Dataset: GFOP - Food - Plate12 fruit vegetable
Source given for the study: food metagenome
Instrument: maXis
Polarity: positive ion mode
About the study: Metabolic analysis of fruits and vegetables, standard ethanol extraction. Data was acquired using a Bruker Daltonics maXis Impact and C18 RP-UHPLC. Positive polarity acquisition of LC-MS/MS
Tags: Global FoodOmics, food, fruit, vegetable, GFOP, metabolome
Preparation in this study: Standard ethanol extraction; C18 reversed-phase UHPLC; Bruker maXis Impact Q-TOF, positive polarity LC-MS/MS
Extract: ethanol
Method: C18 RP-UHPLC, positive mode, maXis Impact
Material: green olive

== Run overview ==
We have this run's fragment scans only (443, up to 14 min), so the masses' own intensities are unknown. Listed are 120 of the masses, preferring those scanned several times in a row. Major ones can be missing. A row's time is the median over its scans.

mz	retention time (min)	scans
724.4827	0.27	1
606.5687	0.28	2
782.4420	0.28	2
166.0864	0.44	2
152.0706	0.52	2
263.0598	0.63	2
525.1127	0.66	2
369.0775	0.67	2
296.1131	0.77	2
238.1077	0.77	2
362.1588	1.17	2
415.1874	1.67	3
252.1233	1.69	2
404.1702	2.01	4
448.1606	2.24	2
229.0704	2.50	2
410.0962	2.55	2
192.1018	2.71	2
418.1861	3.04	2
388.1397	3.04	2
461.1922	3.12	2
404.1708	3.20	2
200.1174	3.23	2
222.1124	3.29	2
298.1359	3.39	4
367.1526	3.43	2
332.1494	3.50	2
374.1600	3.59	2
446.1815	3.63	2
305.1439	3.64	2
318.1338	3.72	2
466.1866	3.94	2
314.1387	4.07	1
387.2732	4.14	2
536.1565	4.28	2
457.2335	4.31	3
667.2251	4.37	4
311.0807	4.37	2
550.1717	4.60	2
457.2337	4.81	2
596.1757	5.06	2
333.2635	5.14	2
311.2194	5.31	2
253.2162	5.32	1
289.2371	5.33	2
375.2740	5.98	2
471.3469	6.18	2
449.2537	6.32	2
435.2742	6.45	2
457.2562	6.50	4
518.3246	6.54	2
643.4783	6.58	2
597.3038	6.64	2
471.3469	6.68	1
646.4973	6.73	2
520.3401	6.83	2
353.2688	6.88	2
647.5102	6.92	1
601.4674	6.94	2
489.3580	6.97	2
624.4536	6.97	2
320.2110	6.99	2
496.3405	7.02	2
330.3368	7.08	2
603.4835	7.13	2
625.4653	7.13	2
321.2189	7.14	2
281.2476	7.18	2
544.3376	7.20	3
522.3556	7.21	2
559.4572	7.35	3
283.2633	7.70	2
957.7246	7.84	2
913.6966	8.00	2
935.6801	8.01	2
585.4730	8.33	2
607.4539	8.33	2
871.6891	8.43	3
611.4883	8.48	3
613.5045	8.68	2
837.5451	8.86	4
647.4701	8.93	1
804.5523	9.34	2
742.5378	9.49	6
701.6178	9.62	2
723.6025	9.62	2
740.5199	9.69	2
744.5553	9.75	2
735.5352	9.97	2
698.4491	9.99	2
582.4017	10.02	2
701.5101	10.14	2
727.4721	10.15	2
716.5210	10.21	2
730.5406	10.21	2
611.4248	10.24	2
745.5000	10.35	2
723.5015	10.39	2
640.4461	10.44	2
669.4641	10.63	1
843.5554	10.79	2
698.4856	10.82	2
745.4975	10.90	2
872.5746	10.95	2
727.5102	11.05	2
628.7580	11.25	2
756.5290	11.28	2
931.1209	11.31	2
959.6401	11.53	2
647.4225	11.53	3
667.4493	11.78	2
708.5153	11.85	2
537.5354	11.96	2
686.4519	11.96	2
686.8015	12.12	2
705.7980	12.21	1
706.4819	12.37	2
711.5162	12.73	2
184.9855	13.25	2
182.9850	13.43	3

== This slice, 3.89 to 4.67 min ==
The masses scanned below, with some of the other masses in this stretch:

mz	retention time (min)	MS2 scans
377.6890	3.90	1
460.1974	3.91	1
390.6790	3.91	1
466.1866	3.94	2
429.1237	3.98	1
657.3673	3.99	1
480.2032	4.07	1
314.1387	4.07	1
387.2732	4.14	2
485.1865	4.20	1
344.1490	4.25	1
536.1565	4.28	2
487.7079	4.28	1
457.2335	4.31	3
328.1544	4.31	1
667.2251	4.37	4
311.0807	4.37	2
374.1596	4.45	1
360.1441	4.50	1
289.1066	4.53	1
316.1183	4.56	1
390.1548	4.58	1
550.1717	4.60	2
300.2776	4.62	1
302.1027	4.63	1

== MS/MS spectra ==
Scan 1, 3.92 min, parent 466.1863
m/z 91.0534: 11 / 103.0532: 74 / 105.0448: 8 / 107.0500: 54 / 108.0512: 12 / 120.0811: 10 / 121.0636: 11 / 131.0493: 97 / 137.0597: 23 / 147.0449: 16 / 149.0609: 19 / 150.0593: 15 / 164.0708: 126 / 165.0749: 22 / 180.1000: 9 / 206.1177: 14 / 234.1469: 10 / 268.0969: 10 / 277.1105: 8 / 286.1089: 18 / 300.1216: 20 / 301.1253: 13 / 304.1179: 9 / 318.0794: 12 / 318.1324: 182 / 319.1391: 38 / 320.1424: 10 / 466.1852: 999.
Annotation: Ion formula probably C27H29FNO3S+.
Possible structures for C27H28FNO3S [M+H]+ (probability): CC(NC(=O)c1c(CCc2ccc(F)cc2)sc2c1CCCCC2)c1ccc(C(=O)O)cc1, p=22%; something else, p=78%
Peaks: 466.1852 C27H29FNO3S+ (precursor); 318.1324 C18H21FNOS+; 300.1216 C18H19FNS+; 268.0969 C16H14NO3+; 149.0609 C6H10FO3+; 147.0449 C6H8FO3+; 107.0500 C4H8FO2+; 103.0532 C8H7+; 91.0534 C7H7+

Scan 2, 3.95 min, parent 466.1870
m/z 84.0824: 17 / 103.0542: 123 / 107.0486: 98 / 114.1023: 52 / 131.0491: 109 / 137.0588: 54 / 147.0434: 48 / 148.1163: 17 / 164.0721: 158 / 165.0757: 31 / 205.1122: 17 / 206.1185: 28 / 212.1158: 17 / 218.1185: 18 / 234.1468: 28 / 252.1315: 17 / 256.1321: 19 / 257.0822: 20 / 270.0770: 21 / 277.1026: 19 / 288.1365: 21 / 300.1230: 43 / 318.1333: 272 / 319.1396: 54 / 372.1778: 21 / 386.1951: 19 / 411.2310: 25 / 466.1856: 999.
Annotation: Ion formula probably C26H28NO7+.
Possible structures for C26H27NO7 [M+H]+ (probability): COc1cc(C2C(C(=O)C=Cc3ccccc3)=C(O)C(=O)N2CCCCCC(=O)O)ccc1O, p=21%; COc1ccc(C2C(Cc3ccc(O)cc3)C(=O)N2c2cc(OC)c(OC)c(OC)c2)cc1O, p=5%; something else, p=74%
Peaks: 466.1856 C26H28NO7+ (precursor); 318.1333 C17H20NO5+; 300.1230 C17H18NO4+; 270.0770 C15H12NO4+; 256.1321 C16H18NO2+; 147.0434 C9H7O2+; 137.0588 C8H9O2+; 131.0491 C9H7O+; 107.0486 C7H7O+; 103.0542 C8H7+

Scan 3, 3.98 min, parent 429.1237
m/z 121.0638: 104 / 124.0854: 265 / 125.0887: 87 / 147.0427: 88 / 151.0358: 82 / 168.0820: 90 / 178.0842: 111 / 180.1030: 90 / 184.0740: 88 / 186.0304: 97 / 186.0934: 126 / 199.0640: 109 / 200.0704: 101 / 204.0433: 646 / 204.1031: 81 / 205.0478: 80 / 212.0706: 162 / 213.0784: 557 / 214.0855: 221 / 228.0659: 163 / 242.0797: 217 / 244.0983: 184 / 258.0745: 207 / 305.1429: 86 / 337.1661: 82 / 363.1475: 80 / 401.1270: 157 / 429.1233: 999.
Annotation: Losses from the precursor: CO to 401.1270. Formula: undetermined. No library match.

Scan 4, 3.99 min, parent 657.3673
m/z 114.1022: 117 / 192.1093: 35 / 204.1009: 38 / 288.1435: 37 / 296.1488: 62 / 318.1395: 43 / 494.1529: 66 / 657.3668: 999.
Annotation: Ion formula C28H58NaO15+; adduct and structure open. This ion alone may not settle the call.

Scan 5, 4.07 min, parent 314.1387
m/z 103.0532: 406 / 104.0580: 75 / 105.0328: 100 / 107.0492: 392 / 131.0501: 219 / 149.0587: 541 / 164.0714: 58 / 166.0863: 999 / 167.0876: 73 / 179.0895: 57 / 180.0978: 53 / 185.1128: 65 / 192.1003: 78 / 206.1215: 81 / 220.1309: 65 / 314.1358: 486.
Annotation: Ion formula probably C18H20NO4+. This ion alone may not settle the call.
Peaks: 314.1358 C18H20NO4+ (precursor); 166.0863 C9H12NO2+; 149.0587 C9H9O2+; 107.0492 C7H7O+; 105.0328 C7H5O+; 103.0532 C8H7+

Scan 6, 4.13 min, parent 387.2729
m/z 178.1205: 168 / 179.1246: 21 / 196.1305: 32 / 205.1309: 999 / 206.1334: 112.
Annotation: Ion formula C20H36N4NaO2+; adduct and structure open.
Peaks: 205.1309 C10H18N2NaO+; 178.1205 C9H17NNaO+

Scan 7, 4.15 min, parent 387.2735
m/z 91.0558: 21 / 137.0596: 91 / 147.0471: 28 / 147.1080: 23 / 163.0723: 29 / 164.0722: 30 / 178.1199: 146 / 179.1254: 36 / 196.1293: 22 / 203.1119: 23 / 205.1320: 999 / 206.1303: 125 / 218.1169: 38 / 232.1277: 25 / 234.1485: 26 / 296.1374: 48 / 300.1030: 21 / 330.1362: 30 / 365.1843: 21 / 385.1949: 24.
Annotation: Ion formula probably C20H36N4NaO2+. This scan alone may not settle the call.

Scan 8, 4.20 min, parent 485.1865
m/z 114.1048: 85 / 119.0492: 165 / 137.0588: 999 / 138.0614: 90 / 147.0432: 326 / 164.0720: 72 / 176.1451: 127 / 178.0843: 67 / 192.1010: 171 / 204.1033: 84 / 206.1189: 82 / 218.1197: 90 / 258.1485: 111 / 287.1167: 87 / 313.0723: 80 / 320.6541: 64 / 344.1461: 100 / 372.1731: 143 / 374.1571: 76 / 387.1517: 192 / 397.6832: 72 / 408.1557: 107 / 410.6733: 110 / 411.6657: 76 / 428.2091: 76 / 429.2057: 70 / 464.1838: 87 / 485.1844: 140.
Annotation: Formula: undetermined. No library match.

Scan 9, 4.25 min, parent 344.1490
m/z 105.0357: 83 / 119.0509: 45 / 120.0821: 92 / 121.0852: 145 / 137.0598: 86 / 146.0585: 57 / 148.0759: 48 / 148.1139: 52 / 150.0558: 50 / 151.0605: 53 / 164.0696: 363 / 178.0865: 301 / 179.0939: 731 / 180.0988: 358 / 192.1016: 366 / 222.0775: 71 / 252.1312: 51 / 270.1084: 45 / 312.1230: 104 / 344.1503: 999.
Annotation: C19H22NO5+; most likely C19H21NO5 as [M+H]+. No structure assigned.
Possible structures for C19H21NO5 [M+H]+ (probability): COc1cc(C(=O)CN=Cc2cc(C)cc(OC)c2OC)ccc1O, p=10%; CCC(=NCC(=O)COc1cccc(O)c1)c1ccc(O)c(C)c1O, p=7%; COc1ccc(C(=O)CN=Cc2cc(C)cc(OC)c2OC)cc1O, p=5%; something else, p=78%
Peaks: 344.1503 C19H22NO5+ (precursor); 312.1230 C18H18NO4+ (CH4O lost); 192.1016 C11H14NO2+; 179.0939 C10H13NO2+•; 178.0865 C10H12NO2+; 164.0696 C9H10NO2+; 151.0605 C5H11O5+; 148.0759 C9H10NO+; 137.0598 C8H9O2+; 121.0852 C5H13O3+

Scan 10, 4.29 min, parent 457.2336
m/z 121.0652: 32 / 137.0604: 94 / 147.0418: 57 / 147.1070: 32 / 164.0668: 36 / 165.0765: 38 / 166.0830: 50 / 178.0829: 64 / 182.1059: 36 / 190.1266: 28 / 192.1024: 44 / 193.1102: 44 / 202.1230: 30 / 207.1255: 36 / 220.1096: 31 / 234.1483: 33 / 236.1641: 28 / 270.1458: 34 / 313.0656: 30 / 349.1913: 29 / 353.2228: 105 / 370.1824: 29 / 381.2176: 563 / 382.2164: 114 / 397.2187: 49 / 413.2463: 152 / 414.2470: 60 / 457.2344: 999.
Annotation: Ion formula probably C25H33N2O6+.
Peaks: 457.2344 C25H33N2O6+ (precursor); 381.2176 C23H29N2O3+ (C2H4O3 lost); 353.2228 C22H29N2O2+; 349.1913 C22H25N2O2+; 236.1641 C14H22NO2+; 234.1483 C14H20NO2+; 202.1230 C13H16NO+; 192.1024 C11H14NO2+; 165.0765 C6H13O5+; 137.0604 C8H9O2+; 121.0652 C8H9O+

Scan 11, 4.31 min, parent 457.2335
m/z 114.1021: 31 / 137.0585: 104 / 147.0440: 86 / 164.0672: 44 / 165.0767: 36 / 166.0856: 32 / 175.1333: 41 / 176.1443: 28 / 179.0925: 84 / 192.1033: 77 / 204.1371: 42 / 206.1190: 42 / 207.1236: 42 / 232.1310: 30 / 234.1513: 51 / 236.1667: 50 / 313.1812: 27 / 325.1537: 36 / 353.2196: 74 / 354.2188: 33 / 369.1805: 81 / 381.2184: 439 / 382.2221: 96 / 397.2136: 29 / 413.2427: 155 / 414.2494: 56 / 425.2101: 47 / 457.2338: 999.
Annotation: Ion formula probably C25H33N2O6+.
Peaks: 457.2338 C25H33N2O6+ (precursor); 413.2427 C24H33N2O4+ (CO2 lost); 397.2136 C23H29N2O4+ (C2H4O2 lost); 381.2184 C23H29N2O3+ (C2H4O3 lost); 369.1805 C21H25N2O4+ (C4H8O2 lost); 325.1537 C19H21N2O3+; 204.1371 C13H18NO+; 175.1333 C9H19O3+; 166.0856 C9H12NO2+; 147.0440 C9H7O2+

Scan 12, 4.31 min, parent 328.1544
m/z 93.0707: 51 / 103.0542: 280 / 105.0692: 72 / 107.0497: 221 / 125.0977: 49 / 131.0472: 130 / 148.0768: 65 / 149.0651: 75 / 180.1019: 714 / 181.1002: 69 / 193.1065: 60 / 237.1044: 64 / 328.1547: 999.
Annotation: Ion formula C19H22NO4+; adduct and structure open.
Peaks: 328.1547 C19H22NO4+ (precursor); 181.1002 C14H13+; 180.1019 C10H14NO2+; 107.0497 C7H7O+; 105.0692 C8H9+; 103.0542 C8H7+; 93.0707 C7H9+

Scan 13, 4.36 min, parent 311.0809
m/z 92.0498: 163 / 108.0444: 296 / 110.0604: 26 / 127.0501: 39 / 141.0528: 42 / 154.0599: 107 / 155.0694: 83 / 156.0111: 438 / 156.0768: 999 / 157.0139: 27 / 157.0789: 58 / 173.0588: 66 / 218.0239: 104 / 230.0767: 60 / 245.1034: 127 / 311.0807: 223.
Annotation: [M+H]+ of C12H14N4O4S, probably Sulfadimethoxine, COc1cc(NS(=O)(=O)c2ccc(N)cc2)nc(OC)n1. Class: Benzene and substituted derivatives.
Possible structures for C12H14N4O4S [M+H]+ (probability): Sulfadimethoxine, COc1cc(NS(=O)(=O)c2ccc(N)cc2)nc(OC)n1, p=79%; sulphamoprine, COc1cc(OC)nc(NS(=O)(=O)c2ccc(N)cc2)n1, p=9%; Sulfadoxine, COc1ncnc(NS(=O)(=O)c2ccc(N)cc2)c1OC, p=5%; something else, p=7%
Peaks: 311.0807 C12H15N4O4S+ (precursor); 245.1034 C12H13N4O2+ (H2O2S lost); 156.0768 C6H10N3O2+ from *Nc1cc(OC)nc(OC)n1; 156.0111 C6H6NO2S+ from *S(=O)(=O)c1ccc(N)cc1; 155.0694 C8H11O3+; 108.0444 C6H6NO+; 92.0498 C6H6N+ from *c1ccc(N)cc1

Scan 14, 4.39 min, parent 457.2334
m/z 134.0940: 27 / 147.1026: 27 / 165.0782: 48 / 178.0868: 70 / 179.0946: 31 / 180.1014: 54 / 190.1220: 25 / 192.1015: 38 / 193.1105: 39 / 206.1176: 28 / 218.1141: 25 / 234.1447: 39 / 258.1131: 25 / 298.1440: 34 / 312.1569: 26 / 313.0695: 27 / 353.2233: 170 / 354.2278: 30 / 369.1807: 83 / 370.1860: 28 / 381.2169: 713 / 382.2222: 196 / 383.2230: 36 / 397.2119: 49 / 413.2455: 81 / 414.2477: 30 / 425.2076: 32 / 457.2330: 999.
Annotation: Ion formula probably C25H33N2O6+.
Peaks: 457.2330 C25H33N2O6+ (precursor); 425.2076 C24H29N2O5+ (CH4O lost); 397.2119 C23H29N2O4+ (C2H4O2 lost); 381.2169 C23H29N2O3+ (C2H4O3 lost); 369.1807 C21H25N2O4+ (C4H8O2 lost); 353.2233 C22H29N2O2+; 298.1440 C18H20NO3+; 192.1015 C11H14NO2+; 180.1014 C10H14NO2+; 178.0868 C10H12NO2+

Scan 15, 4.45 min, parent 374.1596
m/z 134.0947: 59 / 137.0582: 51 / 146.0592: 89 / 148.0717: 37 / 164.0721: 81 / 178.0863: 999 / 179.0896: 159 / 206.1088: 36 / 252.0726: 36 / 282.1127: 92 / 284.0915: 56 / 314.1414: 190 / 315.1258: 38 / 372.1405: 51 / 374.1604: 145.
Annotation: Ion formula probably C20H24NO6+.
Peaks: 374.1604 C20H24NO6+ (precursor); 284.0915 C16H14NO4+ (C4H10O2 lost); 282.1127 C17H16NO3+ (C3H8O3 lost); 178.0863 C10H12NO2+; 146.0592 C9H8NO+

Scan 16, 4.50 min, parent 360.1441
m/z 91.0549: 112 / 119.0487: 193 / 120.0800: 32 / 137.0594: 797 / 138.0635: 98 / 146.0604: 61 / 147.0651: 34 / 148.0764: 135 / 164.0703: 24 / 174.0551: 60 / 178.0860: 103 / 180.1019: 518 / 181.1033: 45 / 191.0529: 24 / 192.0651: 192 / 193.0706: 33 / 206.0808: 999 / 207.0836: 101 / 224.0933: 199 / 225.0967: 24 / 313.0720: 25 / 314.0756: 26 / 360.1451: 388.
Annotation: C19H22NO6+; most likely C19H21NO6 as [M+H]+. No structure assigned. Class: Phenols.
Peaks: 360.1451 C19H22NO6+ (precursor); 206.0808 C11H12NO3+; 192.0651 C10H10NO3+; 180.1019 C10H14NO2+; 178.0860 C10H12NO2+; 174.0551 C10H8NO2+; 148.0764 C9H10NO+; 146.0604 C9H8NO+; 137.0594 C8H9O2+; 119.0487 C8H7O+; 91.0549 C7H7+

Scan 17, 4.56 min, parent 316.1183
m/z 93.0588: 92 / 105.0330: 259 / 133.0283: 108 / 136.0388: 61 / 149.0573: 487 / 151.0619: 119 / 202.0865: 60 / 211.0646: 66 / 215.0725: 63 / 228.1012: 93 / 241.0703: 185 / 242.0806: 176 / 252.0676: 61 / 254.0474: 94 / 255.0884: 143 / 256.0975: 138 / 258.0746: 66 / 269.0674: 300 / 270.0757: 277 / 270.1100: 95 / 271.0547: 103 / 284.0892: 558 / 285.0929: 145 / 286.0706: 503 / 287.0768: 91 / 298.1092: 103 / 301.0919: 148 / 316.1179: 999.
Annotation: C17H18NO5+; most likely C17H17NO5 as [M+H]+. No structure assigned.

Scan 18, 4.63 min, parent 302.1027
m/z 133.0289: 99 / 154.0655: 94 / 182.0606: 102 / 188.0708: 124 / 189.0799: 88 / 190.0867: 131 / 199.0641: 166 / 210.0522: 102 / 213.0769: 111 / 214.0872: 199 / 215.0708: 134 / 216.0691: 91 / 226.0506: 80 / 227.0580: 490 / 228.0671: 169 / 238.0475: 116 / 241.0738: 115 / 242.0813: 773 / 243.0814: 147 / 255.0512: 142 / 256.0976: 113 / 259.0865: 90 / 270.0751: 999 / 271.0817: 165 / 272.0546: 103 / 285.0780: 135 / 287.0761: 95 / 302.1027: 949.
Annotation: C16H16NO5+; most likely C16H15NO5 as [M+H]+. No structure assigned.
Peaks: 302.1027 C16H16NO5+ (precursor); 272.0546 C14H10NO5+ (C2H6 lost); 270.0751 C15H12NO4+ (CH4O lost); 256.0976 C15H14NO3+ (CH2O2 lost); 255.0512 C14H9NO4+•; 242.0813 C14H12NO3+ (C2H4O2 lost); 241.0738 C14H11NO3+•; 227.0580 C13H9NO3+•; 226.0506 C13H8NO3+ (C3H8O2 lost); 215.0708 C13H11O3+ (C3H5NO2 lost); 210.0522 C10H10O5+•; 190.0867 C11H12NO2+; 188.0708 C11H10NO2+; 182.0606 C12H8NO+; 154.0655 C11H8N+; 133.0289 C8H5O2+

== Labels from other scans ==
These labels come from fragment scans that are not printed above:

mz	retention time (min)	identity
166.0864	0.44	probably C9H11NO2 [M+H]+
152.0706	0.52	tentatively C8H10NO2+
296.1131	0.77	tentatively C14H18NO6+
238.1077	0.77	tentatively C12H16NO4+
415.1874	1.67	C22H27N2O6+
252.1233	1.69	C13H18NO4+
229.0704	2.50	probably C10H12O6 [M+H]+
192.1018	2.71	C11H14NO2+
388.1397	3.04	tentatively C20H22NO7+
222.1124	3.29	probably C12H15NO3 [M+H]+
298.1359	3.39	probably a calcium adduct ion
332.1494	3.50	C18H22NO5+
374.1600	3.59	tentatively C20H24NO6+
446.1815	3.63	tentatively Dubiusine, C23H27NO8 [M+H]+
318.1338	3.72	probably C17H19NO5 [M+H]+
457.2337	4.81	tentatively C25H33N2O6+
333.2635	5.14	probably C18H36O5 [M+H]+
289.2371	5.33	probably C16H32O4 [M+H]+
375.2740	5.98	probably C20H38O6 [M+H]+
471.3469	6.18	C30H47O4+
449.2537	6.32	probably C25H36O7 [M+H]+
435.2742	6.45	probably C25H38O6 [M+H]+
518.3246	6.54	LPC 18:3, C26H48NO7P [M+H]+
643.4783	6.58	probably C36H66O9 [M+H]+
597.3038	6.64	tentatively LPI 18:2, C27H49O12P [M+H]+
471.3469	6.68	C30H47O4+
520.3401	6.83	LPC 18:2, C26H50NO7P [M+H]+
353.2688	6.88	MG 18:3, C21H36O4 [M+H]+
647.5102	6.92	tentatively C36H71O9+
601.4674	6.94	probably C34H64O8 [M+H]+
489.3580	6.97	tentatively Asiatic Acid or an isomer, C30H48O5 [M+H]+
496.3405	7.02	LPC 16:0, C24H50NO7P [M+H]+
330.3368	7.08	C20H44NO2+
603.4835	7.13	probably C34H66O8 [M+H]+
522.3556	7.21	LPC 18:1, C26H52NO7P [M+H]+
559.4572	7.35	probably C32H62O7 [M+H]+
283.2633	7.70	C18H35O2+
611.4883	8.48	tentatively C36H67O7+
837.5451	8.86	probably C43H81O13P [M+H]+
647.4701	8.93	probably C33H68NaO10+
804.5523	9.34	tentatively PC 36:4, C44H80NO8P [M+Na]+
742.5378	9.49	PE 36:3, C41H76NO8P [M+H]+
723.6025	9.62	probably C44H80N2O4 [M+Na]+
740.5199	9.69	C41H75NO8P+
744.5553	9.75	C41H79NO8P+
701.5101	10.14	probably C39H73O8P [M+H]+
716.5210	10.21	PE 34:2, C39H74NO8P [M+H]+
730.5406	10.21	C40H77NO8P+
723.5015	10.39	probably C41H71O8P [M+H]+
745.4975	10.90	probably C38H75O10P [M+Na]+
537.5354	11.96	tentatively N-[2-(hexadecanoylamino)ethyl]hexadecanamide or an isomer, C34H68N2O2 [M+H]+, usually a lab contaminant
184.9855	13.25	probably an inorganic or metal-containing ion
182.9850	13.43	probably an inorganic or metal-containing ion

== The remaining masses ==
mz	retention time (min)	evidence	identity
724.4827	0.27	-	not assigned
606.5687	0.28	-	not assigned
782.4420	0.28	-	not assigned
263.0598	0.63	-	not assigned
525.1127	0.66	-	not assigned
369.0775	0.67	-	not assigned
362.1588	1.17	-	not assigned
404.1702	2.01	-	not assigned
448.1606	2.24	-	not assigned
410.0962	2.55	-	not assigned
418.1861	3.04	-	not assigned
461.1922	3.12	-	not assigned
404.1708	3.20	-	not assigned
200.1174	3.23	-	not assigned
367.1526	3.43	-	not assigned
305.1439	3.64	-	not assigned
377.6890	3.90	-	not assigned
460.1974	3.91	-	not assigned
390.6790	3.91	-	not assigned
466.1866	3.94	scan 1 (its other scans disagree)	tentatively C27H29FNO3S+
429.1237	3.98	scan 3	not assigned
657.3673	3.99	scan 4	probably C28H58NaO15+
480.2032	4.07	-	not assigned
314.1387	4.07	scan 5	tentatively C18H20NO4+
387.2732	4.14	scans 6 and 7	C20H36N4NaO2+
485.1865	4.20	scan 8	not assigned
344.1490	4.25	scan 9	probably C19H21NO5 [M+H]+
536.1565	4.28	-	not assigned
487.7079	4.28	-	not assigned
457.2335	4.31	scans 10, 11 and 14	tentatively C25H33N2O6+
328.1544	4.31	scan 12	C19H22NO4+
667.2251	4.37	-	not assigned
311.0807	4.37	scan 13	likely Sulfadimethoxine, C12H14N4O4S [M+H]+, often an added standard
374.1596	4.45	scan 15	tentatively C20H24NO6+
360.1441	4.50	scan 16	probably C19H21NO6 [M+H]+
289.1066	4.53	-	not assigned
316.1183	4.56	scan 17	probably C17H17NO5 [M+H]+
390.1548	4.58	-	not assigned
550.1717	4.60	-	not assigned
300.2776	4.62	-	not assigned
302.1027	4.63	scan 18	probably C16H15NO5 [M+H]+
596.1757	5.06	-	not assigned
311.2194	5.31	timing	probably [M+Na]+ of the molecule that gives 289.2371 (C16H32O4)
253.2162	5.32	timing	probably [M+H-2H2O]+ of the molecule that gives 289.2371 (C16H32O4)
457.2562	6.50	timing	probably [M+Na]+ of the molecule that gives 435.2742 (C25H38O6)
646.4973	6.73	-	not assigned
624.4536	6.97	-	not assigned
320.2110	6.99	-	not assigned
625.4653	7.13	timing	probably [M+Na]+ of the molecule that gives 603.4835 (C34H66O8)
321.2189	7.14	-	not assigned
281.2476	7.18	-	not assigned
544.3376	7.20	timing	probably [M+Na]+ of the molecule that gives 522.3556 (LPC 18:1)
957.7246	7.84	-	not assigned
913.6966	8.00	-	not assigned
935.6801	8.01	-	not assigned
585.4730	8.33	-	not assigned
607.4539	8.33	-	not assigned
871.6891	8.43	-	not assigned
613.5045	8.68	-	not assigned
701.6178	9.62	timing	probably [M+H]+ of the molecule that gives 723.6025 (C44H80N2O4)
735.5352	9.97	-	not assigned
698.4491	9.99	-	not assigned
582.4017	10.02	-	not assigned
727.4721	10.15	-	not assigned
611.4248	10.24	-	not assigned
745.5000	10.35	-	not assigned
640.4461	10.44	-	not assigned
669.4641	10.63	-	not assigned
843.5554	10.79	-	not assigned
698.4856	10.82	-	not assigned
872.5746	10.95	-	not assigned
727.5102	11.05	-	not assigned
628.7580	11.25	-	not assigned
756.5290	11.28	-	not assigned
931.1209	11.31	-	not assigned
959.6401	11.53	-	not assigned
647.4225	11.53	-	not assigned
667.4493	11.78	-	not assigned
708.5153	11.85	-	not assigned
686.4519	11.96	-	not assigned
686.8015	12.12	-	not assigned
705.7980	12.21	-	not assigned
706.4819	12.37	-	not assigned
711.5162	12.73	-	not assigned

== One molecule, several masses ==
- At 5.33 min, 3 masses probably come from one molecule, C16H32O4: 289.2371 [M+H]+, 311.2194 [M+Na]+ and 253.2162 [M+H-2H2O]+.
- At 6.45 min, 2 masses probably come from one molecule, C25H38O6: 435.2742 [M+H]+ and 457.2562 [M+Na]+.
- At 7.13 min, 2 masses probably come from one molecule, C34H66O8: 603.4835 [M+H]+ and 625.4653 [M+Na]+.
- At 7.21 min, 2 masses probably come from one molecule, LPC 18:1 (C26H52NO7P): 522.3556 [M+H]+ and 544.3376 [M+Na]+.
- At 9.62 min, 2 masses probably come from one molecule, C44H80N2O4: 723.6025 [M+Na]+ and 701.6178 [M+H]+.